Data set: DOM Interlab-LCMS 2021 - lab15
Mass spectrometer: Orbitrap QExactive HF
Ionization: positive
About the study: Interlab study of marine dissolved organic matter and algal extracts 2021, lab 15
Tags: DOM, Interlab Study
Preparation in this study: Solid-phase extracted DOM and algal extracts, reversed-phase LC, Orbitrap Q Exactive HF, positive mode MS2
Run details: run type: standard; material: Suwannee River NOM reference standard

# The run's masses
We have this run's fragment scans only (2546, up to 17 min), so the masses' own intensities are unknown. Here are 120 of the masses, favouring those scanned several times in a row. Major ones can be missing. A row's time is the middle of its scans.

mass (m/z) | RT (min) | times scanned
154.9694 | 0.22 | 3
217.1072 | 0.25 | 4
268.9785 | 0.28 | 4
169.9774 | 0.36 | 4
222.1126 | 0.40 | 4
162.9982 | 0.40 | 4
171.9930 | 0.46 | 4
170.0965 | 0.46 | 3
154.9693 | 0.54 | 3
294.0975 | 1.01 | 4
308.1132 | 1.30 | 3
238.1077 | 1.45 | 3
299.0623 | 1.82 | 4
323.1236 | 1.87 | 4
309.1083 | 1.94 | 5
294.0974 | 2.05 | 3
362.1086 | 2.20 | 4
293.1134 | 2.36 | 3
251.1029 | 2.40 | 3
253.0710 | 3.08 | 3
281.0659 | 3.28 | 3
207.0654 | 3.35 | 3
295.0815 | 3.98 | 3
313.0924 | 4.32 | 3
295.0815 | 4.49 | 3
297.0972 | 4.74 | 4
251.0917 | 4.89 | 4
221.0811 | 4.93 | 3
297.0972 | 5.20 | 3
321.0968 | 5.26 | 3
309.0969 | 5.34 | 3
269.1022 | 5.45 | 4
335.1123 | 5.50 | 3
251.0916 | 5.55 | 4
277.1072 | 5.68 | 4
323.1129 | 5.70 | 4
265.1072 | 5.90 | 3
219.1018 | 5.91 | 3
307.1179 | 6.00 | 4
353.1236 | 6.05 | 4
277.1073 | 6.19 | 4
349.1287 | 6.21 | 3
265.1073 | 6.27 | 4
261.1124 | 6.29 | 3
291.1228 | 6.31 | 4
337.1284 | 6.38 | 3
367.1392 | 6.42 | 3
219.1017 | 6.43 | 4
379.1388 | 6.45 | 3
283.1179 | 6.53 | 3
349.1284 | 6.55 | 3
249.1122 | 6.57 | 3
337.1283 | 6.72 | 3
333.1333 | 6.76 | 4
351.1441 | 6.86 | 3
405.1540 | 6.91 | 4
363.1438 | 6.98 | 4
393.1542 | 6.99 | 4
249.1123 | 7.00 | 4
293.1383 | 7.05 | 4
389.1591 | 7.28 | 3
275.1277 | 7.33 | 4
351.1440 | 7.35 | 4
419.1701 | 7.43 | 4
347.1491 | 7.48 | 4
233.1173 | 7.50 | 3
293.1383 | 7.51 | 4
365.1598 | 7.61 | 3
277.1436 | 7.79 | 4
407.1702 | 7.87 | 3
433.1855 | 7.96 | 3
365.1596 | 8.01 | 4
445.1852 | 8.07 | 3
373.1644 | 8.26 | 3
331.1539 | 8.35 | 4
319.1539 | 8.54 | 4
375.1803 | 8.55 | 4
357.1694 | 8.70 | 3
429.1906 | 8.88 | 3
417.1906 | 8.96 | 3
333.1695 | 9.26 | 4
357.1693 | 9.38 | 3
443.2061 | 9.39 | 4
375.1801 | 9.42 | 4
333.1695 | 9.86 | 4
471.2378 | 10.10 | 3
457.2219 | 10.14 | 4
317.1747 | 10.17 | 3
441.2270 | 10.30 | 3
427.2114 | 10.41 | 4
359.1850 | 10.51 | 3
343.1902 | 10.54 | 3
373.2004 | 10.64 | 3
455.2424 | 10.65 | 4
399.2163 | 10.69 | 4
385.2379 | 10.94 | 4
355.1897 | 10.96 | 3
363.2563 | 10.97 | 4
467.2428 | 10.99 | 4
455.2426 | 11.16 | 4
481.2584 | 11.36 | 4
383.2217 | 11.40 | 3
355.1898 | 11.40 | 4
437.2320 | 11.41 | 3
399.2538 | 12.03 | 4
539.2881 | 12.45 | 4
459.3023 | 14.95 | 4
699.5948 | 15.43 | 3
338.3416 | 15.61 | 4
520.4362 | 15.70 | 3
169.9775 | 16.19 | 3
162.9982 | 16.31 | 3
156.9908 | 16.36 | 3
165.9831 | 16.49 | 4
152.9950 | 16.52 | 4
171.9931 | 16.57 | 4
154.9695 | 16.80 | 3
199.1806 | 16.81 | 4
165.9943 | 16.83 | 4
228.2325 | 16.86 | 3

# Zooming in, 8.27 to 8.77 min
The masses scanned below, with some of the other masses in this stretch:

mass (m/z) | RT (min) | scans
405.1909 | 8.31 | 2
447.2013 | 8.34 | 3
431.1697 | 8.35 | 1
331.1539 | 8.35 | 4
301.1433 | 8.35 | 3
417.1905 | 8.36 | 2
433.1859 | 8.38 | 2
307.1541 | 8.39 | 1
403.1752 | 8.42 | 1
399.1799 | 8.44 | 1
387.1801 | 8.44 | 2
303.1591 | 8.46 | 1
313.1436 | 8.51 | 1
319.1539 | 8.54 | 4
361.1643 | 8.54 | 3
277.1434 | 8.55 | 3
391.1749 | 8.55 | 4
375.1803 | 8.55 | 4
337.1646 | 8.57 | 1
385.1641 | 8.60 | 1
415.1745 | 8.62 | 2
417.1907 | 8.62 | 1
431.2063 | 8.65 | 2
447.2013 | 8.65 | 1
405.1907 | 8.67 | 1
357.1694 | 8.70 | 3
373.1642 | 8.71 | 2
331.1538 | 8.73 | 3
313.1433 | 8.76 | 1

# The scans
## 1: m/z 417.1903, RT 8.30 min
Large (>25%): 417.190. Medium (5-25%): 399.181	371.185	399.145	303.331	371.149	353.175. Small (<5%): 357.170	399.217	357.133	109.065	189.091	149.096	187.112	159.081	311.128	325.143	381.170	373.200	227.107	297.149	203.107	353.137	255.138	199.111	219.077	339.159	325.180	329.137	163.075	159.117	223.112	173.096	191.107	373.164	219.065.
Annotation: Mass differences fit H2O to 399.181, CH2O2 to 371.185, C2H6O to 371.149, CH2O2 + H2O to 353.175. Small ions: 159.117 C12H15+, 109.065 C7H9O+. No formula scored well. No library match.

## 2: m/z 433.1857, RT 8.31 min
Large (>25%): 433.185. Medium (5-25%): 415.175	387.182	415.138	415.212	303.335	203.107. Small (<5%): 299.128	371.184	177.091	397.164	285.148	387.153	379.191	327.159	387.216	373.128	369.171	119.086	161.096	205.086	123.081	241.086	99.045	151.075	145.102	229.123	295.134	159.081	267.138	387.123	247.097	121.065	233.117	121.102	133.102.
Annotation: Mass differences fit CH2O2 to 387.182, CH2O2 + H2O to 369.171. Small ions: 145.102 C11H13+, 133.102 C10H13+, 123.081 C8H11O+, 121.102 C9H13+, 121.065 C8H9O+, 119.086 C9H11+, 99.045 C5H7O2+. No formula scored well. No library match.

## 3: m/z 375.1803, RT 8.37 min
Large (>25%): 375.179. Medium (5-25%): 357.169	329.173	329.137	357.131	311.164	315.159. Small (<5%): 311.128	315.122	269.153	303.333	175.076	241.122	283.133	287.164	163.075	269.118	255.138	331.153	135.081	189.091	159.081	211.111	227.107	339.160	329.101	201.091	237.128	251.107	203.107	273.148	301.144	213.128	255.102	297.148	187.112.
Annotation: Mass differences fit 2 H2O to 339.160, CH2O2 + H2O to 311.164, C6H10O5 to 213.128. No formula scored well. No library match.

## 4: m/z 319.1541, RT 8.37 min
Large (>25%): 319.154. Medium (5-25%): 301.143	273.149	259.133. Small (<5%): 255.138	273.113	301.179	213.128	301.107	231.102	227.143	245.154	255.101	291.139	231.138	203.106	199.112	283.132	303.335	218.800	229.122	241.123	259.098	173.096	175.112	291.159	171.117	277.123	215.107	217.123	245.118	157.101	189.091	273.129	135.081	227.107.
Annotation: Likely formula C18H22O5 ([M+H]+, ion C18H23O5+).
Peaks:
- m/z 319.154 C18H23O5+ (precursor)
- m/z 291.159 C17H23O4+ (CO lost)
- m/z 273.149 C17H21O3+ (CH2O2 lost)
- m/z 273.113 C16H17O4+ (C2H6O lost)
- m/z 259.133 C16H19O3+ (C2H4O2 lost)
- m/z 259.098 C15H15O4+ (C3H8O lost)
- m/z 255.138 C17H19O2+ (CH2O2 + H2O lost)
- m/z 245.118 C15H17O3+ (C3H6O2 lost)
- m/z 241.123 C16H17O2+ (C2H6O3 lost)
- m/z 231.138 C15H19O2+ (C3H4O3 lost)
- m/z 231.102 C14H15O3+ (C4H8O2 lost)
- m/z 229.122 C15H17O2+ (C3H6O3 lost)
- m/z 227.143 C16H19O+ (C2H4O4 lost)
- m/z 227.107 C15H15O2+ (C3H8O3 lost)
- m/z 217.123 C14H17O2+
- m/z 215.107 C14H15O2+
- m/z 213.128 C15H17O+
- m/z 199.112 C14H15O+
- m/z 189.091 C12H13O2+
- m/z 175.112 C12H15O+
- m/z 173.096 C12H13O+
- m/z 171.117 C13H15+
- m/z 157.101 C12H13+
- m/z 135.081 C9H11O+

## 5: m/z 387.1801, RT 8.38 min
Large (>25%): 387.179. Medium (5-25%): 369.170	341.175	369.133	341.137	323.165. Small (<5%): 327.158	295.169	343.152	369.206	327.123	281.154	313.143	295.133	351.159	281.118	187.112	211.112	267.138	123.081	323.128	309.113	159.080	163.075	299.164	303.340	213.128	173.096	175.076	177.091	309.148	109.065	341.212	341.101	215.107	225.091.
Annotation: Mass differences fit 2 H2O to 351.159, CH2O2 + H2O to 323.165. Small ions: 123.081 C8H11O+, 109.065 C7H9O+. No formula scored well. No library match.

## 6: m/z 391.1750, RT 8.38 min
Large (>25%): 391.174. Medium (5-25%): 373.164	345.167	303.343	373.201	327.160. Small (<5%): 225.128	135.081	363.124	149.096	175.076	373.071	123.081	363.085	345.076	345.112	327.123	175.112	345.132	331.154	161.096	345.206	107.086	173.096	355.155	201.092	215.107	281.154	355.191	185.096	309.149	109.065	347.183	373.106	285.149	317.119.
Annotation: Mass differences fit 2 H2O to 355.155, CH2O2 + H2O to 327.160. Small ions: 149.096 C10H13O+, 135.081 C9H11O+, 123.081 C8H11O+, 109.065 C7H9O+, 107.086 C8H11+. No formula scored well. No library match.

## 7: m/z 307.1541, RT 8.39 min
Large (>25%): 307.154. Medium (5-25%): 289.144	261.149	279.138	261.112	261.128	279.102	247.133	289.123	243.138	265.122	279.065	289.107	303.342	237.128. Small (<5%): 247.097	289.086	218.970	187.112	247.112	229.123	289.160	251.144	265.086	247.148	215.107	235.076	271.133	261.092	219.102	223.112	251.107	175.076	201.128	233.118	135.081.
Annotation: Ion formula C17H23O5+; adduct and structure open.

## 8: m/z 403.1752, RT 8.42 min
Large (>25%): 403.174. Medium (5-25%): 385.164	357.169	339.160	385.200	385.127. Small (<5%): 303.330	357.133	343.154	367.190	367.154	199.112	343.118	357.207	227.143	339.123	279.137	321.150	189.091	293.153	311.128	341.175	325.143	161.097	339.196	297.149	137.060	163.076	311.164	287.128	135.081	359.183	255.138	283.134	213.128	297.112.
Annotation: Mass differences fit CH2O2 + H2O to 339.160, C6H8O6 to 227.143. Small ions: 135.081 C9H11O+. No formula scored well. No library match.

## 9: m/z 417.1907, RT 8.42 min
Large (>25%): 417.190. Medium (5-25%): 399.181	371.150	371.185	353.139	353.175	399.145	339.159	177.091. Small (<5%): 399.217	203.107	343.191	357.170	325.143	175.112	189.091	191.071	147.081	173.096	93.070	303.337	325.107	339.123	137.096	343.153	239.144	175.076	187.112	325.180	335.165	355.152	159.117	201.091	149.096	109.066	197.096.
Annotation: Mass differences fit H2O to 399.181, C2H6O to 371.150, CH2O2 + H2O to 353.175, C2H2O3 to 343.191. Small ions: 159.117 C12H15+, 109.066 C7H9O+, 93.070 C7H9+. No formula scored well. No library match.

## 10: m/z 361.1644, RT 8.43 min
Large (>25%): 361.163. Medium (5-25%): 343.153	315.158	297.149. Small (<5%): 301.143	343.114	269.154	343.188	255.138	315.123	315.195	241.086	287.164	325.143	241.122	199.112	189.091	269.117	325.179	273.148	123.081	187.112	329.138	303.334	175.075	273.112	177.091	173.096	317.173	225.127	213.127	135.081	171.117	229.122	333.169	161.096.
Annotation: Mass differences fit CH2O2 + H2O to 297.149, C6H10O5 to 199.112. Small ions: 171.117 C13H15+. No formula scored well. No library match.

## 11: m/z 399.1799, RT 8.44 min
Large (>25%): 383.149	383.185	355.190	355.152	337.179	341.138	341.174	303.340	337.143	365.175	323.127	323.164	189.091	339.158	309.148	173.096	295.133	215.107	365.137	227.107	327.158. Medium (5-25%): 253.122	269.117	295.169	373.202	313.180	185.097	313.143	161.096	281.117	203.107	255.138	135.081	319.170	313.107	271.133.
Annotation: Tentative composition C23H27O6+.

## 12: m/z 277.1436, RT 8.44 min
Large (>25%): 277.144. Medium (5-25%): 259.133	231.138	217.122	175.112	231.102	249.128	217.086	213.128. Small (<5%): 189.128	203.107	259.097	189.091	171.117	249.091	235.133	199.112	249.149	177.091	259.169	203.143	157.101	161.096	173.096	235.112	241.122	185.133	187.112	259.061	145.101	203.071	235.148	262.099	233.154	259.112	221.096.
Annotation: Ion formula C16H21O4+; adduct and structure open.
Peaks:
- m/z 277.144 C16H21O4+ (precursor)
- m/z 259.133 C16H19O3+ (H2O lost)
- m/z 249.149 C15H21O3+ (CO lost)
- m/z 241.122 C16H17O2+ (2 H2O lost)
- m/z 235.133 C14H19O3+ (C2H2O lost)
- m/z 233.154 C15H21O2+ (CO2 lost)
- m/z 231.138 C15H19O2+ (CH2O2 lost)
- m/z 231.102 C14H15O3+ (C2H6O lost)
- m/z 217.122 C14H17O2+ (C2H4O2 lost)
- m/z 217.086 C13H13O3+ (C3H8O lost)
- m/z 213.128 C15H17O+ (CH2O2 + H2O lost)
- m/z 203.143 C14H19O+ (C2H2O3 lost)
- m/z 203.107 C13H15O2+ (C3H6O2 lost)
- m/z 203.071 C12H11O3+ (C4H10O lost)
- m/z 199.112 C14H15O+ (C2H6O3 lost)
- m/z 189.128 C13H17O+ (C3H4O3 lost)
- m/z 189.091 C12H13O2+ (C4H8O2 lost)
- m/z 187.112 C13H15O+ (C3H6O3 lost)
- m/z 185.133 C14H17+ (C2H4O4 lost)
- m/z 177.091 C11H13O2+
- m/z 175.112 C12H15O+
- m/z 173.096 C12H13O+
- m/z 171.117 C13H15+
- m/z 161.096 C11H13O+
- m/z 157.101 C12H13+
- m/z 145.101 C11H13+

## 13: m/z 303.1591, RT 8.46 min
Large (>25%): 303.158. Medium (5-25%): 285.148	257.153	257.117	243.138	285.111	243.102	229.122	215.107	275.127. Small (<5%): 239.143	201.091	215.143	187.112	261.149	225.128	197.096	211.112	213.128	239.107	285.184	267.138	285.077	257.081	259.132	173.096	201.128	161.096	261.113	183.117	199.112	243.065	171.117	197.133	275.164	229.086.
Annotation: Mass differences fit C2H2O to 261.149, C2H6O to 257.117, C2H4O2 to 243.138, CH2O2 + H2O to 239.143. Small ions: 171.117 C13H15+. No formula scored well. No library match.

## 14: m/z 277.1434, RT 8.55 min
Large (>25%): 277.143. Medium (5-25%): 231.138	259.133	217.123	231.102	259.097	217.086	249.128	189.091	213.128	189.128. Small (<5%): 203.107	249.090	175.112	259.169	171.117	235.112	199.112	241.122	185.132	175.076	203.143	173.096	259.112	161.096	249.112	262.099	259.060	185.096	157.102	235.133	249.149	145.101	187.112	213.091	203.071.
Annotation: Ion formula C16H21O4+; adduct and structure open.
Peaks:
- m/z 277.143 C16H21O4+ (precursor)
- m/z 259.133 C16H19O3+ (H2O lost)
- m/z 249.149 C15H21O3+ (CO lost)
- m/z 249.112 C14H17O4+ (C2H4 lost)
- m/z 235.133 C14H19O3+ (C2H2O lost)
- m/z 231.138 C15H19O2+ (CH2O2 lost)
- m/z 231.102 C14H15O3+ (C2H6O lost)
- m/z 217.123 C14H17O2+ (C2H4O2 lost)
- m/z 217.086 C13H13O3+ (C3H8O lost)
- m/z 213.128 C15H17O+ (CH2O2 + H2O lost)
- m/z 213.091 C14H13O2+
- m/z 203.143 C14H19O+ (C2H2O3 lost)
- m/z 203.107 C13H15O2+ (C3H6O2 lost)
- m/z 203.071 C12H11O3+ (C4H10O lost)
- m/z 199.112 C14H15O+ (C2H6O3 lost)
- m/z 189.128 C13H17O+ (C3H4O3 lost)
- m/z 189.091 C12H13O2+ (C4H8O2 lost)
- m/z 187.112 C13H15O+ (C3H6O3 lost)
- m/z 185.096 C13H13O+ (C3H8O3 lost)
- m/z 175.112 C12H15O+
- m/z 175.076 C11H11O2+
- m/z 173.096 C12H13O+
- m/z 171.117 C13H15+
- m/z 161.096 C11H13O+
- m/z 157.102 C12H13+
- m/z 145.101 C11H13+

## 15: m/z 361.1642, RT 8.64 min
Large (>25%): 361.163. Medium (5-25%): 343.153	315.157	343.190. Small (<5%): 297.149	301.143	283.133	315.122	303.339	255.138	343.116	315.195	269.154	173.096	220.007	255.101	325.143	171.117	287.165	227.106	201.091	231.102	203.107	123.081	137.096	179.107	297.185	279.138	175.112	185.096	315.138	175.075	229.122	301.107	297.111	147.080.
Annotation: Mass differences fit 2 H2O to 325.143, CH2O2 + H2O to 297.149, C2H2O3 to 287.165, C5H8O4 to 229.122. Small ions: 123.081 C8H11O+. No formula scored well. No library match.

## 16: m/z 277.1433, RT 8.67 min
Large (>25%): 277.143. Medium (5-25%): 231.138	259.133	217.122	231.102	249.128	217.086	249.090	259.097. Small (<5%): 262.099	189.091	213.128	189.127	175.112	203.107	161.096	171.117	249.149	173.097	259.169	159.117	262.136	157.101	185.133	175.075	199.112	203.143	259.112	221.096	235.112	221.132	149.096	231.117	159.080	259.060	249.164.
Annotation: Ion formula C16H21O4+; adduct and structure open.
Peaks:
- m/z 277.143 C16H21O4+ (precursor)
- m/z 259.133 C16H19O3+ (H2O lost)
- m/z 231.138 C15H19O2+ (CH2O2 lost)
- m/z 231.102 C14H15O3+ (C2H6O lost)
- m/z 217.122 C14H17O2+ (C2H4O2 lost)
- m/z 213.128 C15H17O+ (CH2O2 + H2O lost)
- m/z 203.143 C14H19O+ (C2H2O3 lost)
- m/z 199.112 C14H15O+ (C2H6O3 lost)
- m/z 189.127 C13H17O+ (C3H4O3 lost)
- m/z 189.091 C12H13O2+ (C4H8O2 lost)
- m/z 185.133 C14H17+ (C2H4O4 lost)
- m/z 175.112 C12H15O+
- m/z 175.075 C11H11O2+
- m/z 173.097 C12H13O+
- m/z 171.117 C13H15+
- m/z 161.096 C11H13O+
- m/z 159.117 C12H15+
- m/z 159.080 C11H11O+
- m/z 157.101 C12H13+
- m/z 149.096 C10H13O+

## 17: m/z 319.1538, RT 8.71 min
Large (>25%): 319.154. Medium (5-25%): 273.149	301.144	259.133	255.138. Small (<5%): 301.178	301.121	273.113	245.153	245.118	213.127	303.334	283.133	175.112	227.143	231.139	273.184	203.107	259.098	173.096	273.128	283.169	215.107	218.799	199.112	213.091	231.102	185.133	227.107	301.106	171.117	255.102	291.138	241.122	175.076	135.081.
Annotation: Likely formula C18H22O5 ([M+H]+, ion C18H23O5+).
Peaks:
- m/z 319.154 C18H23O5+ (precursor)
- m/z 301.144 C18H21O4+ (H2O lost)
- m/z 283.133 C18H19O3+ (2 H2O lost)
- m/z 273.149 C17H21O3+ (CH2O2 lost)
- m/z 273.113 C16H17O4+ (C2H6O lost)
- m/z 259.133 C16H19O3+ (C2H4O2 lost)
- m/z 259.098 C15H15O4+ (C3H8O lost)
- m/z 245.118 C15H17O3+ (C3H6O2 lost)
- m/z 241.122 C16H17O2+ (C2H6O3 lost)
- m/z 231.139 C15H19O2+ (C3H4O3 lost)
- m/z 227.107 C15H15O2+ (C3H8O3 lost)
- m/z 215.107 C14H15O2+
- m/z 213.127 C15H17O+
- m/z 213.091 C14H13O2+
- m/z 203.107 C13H15O2+
- m/z 199.112 C14H15O+
- m/z 185.133 C14H17+
- m/z 175.112 C12H15O+
- m/z 175.076 C11H11O2+
- m/z 173.096 C12H13O+
- m/z 171.117 C13H15+
- m/z 135.081 C9H11O+

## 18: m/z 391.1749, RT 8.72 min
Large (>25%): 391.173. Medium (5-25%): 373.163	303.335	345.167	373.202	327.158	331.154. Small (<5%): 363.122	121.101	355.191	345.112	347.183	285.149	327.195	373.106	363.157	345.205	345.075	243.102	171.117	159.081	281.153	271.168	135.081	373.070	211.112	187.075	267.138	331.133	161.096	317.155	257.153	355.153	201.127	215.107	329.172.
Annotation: Mass differences fit C6H12O6 to 211.112. Small ions: 121.101 C9H13+. No formula scored well. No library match.

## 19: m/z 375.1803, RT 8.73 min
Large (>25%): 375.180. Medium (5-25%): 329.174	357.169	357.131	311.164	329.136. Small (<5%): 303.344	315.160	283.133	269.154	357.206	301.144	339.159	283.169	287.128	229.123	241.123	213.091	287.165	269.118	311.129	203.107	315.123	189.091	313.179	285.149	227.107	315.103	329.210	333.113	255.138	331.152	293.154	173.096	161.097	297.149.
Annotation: Mass differences fit C2H4O2 to 315.160, C6H10O4 to 229.123. No formula scored well. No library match.

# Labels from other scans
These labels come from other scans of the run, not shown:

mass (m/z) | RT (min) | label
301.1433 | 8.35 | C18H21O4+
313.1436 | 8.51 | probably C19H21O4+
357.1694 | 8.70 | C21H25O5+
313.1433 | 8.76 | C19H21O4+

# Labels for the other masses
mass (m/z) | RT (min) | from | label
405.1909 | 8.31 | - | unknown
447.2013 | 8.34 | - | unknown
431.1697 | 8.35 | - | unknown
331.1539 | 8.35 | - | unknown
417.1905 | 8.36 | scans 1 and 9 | unknown
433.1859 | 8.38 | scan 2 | unknown
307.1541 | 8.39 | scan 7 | probably C17H23O5+
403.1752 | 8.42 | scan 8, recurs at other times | unknown (perhaps background, or a peak's tail)
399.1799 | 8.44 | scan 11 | tentatively C23H27O6+
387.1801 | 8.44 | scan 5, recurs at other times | unknown (perhaps background, or a peak's tail)
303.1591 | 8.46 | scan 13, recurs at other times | unknown (perhaps background, or a peak's tail)
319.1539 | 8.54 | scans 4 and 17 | probably C18H22O5 [M+H]+
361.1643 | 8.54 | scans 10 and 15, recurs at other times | unknown (perhaps background, or a peak's tail)
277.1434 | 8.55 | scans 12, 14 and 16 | C16H21O4+
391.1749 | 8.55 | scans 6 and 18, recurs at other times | unknown (perhaps background, or a peak's tail)
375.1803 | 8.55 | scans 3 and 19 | unknown
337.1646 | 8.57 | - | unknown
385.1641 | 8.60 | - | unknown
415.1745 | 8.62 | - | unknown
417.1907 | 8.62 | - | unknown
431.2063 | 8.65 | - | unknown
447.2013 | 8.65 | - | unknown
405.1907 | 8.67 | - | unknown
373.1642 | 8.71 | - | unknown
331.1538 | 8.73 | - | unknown